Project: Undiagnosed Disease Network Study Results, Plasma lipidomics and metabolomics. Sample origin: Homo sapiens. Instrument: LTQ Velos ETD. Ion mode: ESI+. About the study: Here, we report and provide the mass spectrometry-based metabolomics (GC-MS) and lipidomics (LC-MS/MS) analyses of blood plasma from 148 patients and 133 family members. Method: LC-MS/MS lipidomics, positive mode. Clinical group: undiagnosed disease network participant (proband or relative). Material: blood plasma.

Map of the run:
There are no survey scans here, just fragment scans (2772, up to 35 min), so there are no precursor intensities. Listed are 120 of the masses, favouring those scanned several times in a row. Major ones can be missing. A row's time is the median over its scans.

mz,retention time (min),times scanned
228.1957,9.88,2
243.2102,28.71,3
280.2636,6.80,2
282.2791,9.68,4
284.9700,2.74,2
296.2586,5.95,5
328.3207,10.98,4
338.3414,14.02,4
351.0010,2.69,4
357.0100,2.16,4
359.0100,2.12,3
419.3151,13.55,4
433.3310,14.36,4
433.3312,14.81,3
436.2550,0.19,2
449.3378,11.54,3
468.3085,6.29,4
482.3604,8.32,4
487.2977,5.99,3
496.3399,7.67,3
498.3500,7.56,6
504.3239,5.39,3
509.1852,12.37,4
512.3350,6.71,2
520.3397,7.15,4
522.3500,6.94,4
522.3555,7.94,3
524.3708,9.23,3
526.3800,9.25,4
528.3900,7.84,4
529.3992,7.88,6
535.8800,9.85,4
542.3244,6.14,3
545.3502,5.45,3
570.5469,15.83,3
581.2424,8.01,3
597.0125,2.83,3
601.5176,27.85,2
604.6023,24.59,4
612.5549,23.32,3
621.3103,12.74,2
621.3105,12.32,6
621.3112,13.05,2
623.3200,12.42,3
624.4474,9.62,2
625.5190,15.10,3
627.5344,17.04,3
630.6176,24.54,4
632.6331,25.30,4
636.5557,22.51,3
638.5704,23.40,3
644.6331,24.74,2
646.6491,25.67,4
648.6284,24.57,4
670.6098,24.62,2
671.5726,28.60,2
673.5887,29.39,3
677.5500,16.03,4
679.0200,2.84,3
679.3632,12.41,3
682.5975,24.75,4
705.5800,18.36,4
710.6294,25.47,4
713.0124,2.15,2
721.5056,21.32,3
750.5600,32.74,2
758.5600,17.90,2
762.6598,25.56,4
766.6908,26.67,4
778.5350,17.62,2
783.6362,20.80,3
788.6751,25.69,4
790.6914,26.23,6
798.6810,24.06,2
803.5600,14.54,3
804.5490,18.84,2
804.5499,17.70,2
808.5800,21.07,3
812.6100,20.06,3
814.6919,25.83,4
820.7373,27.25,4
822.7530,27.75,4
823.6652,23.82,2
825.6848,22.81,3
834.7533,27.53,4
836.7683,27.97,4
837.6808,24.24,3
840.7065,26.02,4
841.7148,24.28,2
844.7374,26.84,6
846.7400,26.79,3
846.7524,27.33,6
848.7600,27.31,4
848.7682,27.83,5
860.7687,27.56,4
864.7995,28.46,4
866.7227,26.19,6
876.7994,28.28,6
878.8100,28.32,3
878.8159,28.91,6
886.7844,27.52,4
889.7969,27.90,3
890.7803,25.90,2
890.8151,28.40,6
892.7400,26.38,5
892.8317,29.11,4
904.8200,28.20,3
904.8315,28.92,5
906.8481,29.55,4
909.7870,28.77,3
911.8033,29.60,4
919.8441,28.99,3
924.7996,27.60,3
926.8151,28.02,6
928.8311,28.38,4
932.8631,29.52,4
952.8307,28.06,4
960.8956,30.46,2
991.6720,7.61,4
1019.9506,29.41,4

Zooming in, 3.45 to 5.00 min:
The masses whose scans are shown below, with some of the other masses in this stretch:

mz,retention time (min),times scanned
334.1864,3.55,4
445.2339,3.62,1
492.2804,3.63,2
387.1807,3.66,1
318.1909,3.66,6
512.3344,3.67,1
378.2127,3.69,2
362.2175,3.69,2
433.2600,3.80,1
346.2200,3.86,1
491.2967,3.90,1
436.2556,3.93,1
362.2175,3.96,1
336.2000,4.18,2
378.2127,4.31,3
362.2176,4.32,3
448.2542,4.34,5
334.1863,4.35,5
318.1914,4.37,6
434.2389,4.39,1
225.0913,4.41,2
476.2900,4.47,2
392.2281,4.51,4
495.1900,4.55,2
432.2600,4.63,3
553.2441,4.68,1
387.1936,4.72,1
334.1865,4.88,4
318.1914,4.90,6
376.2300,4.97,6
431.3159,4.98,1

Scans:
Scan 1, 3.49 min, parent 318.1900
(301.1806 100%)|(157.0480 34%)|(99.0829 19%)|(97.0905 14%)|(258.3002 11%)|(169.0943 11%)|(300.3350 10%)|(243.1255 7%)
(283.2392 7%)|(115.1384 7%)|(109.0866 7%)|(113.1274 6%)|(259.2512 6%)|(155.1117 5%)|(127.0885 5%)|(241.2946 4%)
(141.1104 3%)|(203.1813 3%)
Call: Ion formula C15H28NO6+; adduct and structure open. This scan alone may not settle the call.

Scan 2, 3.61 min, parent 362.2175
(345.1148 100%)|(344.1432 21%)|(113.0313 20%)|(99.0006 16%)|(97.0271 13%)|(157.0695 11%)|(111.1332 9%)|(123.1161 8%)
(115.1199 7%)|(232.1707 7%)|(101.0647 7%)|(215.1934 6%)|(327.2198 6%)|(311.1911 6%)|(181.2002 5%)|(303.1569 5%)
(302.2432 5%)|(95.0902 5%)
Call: Best ion formula, uncertain: C17H32NO7+. This scan alone may not settle the call.

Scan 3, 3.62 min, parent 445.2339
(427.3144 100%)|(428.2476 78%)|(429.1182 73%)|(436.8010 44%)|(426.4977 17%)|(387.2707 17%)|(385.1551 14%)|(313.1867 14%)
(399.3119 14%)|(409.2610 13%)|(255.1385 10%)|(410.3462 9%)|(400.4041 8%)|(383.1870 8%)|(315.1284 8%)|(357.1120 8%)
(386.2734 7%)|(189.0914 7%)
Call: Best ion formula, uncertain: C24H33N2O6+. This scan alone may not settle the call.

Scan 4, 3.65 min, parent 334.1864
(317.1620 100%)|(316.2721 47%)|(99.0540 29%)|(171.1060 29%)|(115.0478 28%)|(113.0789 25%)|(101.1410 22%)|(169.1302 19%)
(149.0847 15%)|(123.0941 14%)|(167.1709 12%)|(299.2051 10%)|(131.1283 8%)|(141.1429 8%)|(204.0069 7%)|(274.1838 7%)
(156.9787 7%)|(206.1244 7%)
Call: Best ion formula, uncertain: C15H28NO7+. This scan alone may not settle the call.

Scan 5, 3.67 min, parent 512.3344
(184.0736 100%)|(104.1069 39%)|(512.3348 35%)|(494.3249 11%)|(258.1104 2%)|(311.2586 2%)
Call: A weak lead: LPC 16:0;O, C24H50NO8P, [M+H]+. Estimated probability 0.99.
Peak formulas, by exact mass: 512.3348 precursor; 494.3249 C24H49NO7P+ loss of H2O; 184.0736 C5H15NO4P+; 104.1069 C5H14NO+

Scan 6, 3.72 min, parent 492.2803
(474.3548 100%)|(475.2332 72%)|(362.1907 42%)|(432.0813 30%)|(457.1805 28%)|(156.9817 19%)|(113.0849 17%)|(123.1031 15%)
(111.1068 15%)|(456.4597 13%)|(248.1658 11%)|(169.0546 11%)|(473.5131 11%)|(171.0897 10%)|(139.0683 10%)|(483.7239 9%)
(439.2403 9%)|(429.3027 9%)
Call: Ion formula C23H42NO10+; adduct and structure open. This scan alone may not settle the call.

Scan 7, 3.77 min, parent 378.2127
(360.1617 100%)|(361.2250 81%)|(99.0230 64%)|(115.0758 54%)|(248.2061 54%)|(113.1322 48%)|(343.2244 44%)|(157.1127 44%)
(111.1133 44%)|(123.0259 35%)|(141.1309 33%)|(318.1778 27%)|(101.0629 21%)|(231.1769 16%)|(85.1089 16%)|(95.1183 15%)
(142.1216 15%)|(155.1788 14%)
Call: Small ions: 155.1788 C11H23+, 115.0758 C6H11O2+, 113.1322 C8H17+.

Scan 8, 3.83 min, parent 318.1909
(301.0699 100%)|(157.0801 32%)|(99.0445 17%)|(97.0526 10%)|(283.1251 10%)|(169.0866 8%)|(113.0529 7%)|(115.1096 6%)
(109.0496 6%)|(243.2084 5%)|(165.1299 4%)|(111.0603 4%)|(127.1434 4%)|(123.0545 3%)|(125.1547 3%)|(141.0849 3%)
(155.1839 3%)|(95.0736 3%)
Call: Ion formula C15H28NO6+; adduct and structure open. This scan alone may not settle the call. Some main peaks are unassigned, so the spectrum may be mixed.

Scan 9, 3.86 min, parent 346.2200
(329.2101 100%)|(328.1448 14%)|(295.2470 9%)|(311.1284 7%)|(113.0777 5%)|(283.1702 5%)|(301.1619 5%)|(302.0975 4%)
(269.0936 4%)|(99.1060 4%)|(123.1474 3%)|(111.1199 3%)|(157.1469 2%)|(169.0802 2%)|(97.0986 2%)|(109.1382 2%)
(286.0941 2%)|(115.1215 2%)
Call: Ion formula C17H32NO6+; adduct and structure open. This scan alone may not settle the call. Some main peaks are unassigned, so the spectrum may be mixed.

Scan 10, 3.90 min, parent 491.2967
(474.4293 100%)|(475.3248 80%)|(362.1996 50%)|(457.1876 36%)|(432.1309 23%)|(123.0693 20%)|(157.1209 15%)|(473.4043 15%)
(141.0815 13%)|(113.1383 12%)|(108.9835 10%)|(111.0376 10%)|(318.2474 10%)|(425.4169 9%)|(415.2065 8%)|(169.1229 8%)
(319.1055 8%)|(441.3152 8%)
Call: Small ions: 169.1229 C10H17O2+.

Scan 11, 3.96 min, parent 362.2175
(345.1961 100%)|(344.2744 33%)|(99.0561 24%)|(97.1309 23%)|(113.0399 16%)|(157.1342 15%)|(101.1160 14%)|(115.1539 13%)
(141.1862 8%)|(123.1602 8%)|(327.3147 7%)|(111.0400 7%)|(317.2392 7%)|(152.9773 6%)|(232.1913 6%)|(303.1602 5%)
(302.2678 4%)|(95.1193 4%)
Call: Best ion formula, uncertain: C17H32NO7+. This scan alone may not settle the call.

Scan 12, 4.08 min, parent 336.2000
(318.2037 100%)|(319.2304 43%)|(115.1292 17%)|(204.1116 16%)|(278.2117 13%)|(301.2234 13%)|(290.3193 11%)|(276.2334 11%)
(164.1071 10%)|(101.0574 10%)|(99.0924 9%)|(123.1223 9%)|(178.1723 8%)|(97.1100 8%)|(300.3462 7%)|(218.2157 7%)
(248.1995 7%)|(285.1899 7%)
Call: Small ions: 164.1071 C10H14NO+, 99.0924 C5H11N2+.

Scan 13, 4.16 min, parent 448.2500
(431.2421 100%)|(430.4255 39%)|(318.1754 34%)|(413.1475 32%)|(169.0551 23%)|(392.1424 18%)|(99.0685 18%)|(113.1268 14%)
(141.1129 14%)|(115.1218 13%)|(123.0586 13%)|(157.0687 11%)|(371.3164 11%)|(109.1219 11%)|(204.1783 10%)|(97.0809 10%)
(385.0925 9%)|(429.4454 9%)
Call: Small ions: 141.1129 C6H13N4+.

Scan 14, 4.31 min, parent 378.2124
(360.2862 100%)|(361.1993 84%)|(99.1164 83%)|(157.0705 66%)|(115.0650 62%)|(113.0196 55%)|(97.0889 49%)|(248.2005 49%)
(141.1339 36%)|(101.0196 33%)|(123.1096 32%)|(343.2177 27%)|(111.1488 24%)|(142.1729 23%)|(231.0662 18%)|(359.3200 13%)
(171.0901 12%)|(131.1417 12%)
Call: Small ions: 99.1164 C7H15+.

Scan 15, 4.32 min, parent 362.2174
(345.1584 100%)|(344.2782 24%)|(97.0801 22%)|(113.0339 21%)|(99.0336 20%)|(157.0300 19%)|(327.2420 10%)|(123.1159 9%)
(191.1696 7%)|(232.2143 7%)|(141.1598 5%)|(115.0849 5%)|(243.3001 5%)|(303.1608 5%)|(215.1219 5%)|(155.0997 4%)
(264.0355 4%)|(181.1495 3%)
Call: Ion formula C17H32NO7+; adduct and structure open. This scan alone may not settle the call. Some main peaks are unassigned, so the spectrum may be mixed.

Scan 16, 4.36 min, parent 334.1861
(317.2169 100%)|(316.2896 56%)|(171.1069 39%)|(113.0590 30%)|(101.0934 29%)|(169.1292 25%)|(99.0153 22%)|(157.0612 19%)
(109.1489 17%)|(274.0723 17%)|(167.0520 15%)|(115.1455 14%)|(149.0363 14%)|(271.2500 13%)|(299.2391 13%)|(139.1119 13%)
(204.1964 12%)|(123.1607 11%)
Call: Ion formula C15H28NO7+; adduct and structure open. This scan alone may not settle the call.

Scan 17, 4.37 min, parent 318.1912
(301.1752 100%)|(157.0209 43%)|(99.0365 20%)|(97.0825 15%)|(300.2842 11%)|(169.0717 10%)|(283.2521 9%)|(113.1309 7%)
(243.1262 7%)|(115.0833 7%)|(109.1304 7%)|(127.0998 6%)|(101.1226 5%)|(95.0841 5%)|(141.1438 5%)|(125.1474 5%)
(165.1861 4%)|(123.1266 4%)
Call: Ion formula C15H28NO6+; adduct and structure open. This scan alone may not settle the call. Some main peaks are unassigned, so the spectrum may be mixed.

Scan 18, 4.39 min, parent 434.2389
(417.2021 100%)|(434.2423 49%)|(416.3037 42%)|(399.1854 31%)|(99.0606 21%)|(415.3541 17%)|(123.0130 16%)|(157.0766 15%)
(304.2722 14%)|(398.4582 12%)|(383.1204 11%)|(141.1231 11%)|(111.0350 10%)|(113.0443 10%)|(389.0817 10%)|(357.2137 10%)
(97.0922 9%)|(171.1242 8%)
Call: Best ion formula, uncertain: C20H36NO9+. This scan alone may not settle the call.

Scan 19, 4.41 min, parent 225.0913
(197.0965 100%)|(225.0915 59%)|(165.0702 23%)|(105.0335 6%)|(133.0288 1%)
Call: [M+H-H2O]+ of C15H14O3; best candidate, uncertain: methyl 2-hydroxy-2,2-diphenylacetate, COC(=O)C(O)(c1ccccc1)c1ccccc1. Estimated probability 0.69.
Peak formulas, by exact mass: 225.0915 precursor; 197.0965 C14H13O+ loss of CO; 165.0702 C13H9+ loss of C2H4O2; 105.0335 C7H5O+ loss of C8H8O
Possible structures for C15H14O3 [M+H-H2O]+ (probability): methyl 2-hydroxy-2,2-diphenylacetate, COC(=O)C(O)(c1ccccc1)c1ccccc1: 69%; other: 31%

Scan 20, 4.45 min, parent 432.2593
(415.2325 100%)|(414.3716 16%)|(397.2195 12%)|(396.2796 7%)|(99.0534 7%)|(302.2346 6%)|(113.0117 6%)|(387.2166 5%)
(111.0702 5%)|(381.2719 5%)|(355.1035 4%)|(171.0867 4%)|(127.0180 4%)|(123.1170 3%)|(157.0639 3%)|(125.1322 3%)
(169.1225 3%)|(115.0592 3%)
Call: Best ion formula, uncertain: C22H34N5O4+. Estimated probability 0.52.
Peak formulas, by exact mass: 415.2325 C22H31N4O4+ loss of NH3; 302.2346 C17H28N5+ loss of C5H6O4; 171.0867 C6H11N4O2+

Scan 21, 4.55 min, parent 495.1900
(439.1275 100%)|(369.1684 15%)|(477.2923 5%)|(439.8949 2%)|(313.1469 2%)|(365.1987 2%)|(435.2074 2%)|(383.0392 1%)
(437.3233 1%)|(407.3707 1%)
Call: Neutral losses: C4H8 to 439.1275. Tentative formulas, best first: C21H37O9P2+, score 0.59; C30H27N2O5+, score 0.09. If right, neutral C21H36O9P2, [M+H]+.

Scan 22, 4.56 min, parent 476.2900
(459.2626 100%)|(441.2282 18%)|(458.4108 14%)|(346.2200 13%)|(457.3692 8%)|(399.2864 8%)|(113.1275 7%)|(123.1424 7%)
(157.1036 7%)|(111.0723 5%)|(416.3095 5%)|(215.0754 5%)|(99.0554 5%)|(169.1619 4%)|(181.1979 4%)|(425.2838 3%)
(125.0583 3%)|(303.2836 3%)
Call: Best ion formula, uncertain: C29H38N3O3+. Estimated probability 0.54.
Peak formulas, by exact mass: 459.2626 C29H35N2O3+ loss of NH3; 99.0554 C4H7N2O+

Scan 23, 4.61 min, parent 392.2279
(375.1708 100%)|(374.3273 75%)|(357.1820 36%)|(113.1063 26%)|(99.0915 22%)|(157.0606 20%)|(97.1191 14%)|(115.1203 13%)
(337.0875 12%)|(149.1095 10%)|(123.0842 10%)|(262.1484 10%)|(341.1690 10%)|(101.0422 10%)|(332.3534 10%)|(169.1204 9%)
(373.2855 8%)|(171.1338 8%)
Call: Best ion formula, uncertain: C18H34NO8+. This scan alone may not settle the call.

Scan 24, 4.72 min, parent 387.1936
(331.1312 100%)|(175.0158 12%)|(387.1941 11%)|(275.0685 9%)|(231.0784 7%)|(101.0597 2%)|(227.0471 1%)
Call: Neutral losses: C4H8 to 331.1312. Tentative formulas, best first: C19H32O6P+, score 0.17.

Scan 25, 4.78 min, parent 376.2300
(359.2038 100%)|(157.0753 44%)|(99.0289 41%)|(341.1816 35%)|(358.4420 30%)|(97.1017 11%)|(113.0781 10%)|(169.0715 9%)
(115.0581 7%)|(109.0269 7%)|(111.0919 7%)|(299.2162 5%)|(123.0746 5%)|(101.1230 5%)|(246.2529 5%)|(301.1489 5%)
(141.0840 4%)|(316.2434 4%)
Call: Neutral losses: NH3 to 359.2038. Small ions: 157.0753 C10H9N2+, 111.0919 C6H11N2+, 97.1017 C7H13+. Tentative formulas, best first: C17H31N5NaO3+, score 0.08.

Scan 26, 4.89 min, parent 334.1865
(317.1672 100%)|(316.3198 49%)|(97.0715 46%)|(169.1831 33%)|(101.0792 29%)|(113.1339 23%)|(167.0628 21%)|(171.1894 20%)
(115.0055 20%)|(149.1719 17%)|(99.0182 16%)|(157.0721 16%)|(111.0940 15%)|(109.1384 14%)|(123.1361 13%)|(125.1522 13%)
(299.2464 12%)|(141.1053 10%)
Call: Ion formula C15H28NO7+; adduct and structure open. This scan alone may not settle the call.

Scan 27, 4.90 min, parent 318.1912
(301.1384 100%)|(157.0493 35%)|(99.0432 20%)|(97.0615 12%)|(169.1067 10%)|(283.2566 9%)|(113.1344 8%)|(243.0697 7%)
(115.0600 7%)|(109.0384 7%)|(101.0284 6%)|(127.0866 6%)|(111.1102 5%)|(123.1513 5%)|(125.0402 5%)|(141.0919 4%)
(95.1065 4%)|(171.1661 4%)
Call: Ion formula C15H28NO6+; adduct and structure open. This scan alone may not settle the call. Some main peaks are unassigned, so the spectrum may be mixed.

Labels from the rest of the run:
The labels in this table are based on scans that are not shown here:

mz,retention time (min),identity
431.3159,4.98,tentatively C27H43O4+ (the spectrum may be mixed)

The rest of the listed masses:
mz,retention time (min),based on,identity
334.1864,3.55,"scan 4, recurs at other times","tentatively C15H28NO7+ (perhaps background, or a peak's tail)"
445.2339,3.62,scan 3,tentatively C24H33N2O6+
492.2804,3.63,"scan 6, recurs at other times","probably C23H42NO10+ (perhaps background, or a peak's tail)"
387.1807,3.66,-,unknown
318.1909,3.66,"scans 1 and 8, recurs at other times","probably C15H28NO6+ (perhaps background, or a peak's tail)"
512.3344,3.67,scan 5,"tentatively LPC 16:0;O, C24H50NO8P [M+H]+"
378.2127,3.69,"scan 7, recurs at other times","unknown (perhaps background, or a peak's tail)"
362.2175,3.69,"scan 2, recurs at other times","tentatively C17H32NO7+ (perhaps background, or a peak's tail)"
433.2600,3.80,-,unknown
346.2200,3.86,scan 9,probably C17H32NO6+ (the spectrum may be mixed)
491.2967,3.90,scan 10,unknown
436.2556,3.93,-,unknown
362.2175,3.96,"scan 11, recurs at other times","tentatively C17H32NO7+ (perhaps background, or a peak's tail)"
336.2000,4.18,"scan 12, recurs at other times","unknown (perhaps background, or a peak's tail)"
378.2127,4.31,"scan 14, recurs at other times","unknown (perhaps background, or a peak's tail)"
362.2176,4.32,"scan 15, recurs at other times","probably C17H32NO7+ (the spectrum may be mixed) (perhaps background, or a peak's tail)"
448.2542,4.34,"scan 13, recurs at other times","unknown (perhaps background, or a peak's tail)"
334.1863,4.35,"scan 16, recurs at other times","probably C15H28NO7+ (perhaps background, or a peak's tail)"
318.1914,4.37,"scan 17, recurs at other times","probably C15H28NO6+ (the spectrum may be mixed) (perhaps background, or a peak's tail)"
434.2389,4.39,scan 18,tentatively C20H36NO9+
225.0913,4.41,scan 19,"tentatively methyl 2-hydroxy-2,2-diphenylacetate, C15H14O3 [M+H-H2O]+"
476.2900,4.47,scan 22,tentatively C29H38N3O3+
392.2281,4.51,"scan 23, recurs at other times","tentatively C18H34NO8+ (perhaps background, or a peak's tail)"
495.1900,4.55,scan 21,unknown
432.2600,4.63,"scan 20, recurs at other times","tentatively C22H34N5O4+ (perhaps background, or a peak's tail)"
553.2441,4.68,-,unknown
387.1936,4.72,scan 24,unknown
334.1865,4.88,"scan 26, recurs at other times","probably C15H28NO7+ (perhaps background, or a peak's tail)"
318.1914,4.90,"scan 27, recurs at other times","probably C15H28NO6+ (the spectrum may be mixed) (perhaps background, or a peak's tail)"
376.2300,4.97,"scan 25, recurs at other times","unknown (perhaps background, or a peak's tail)"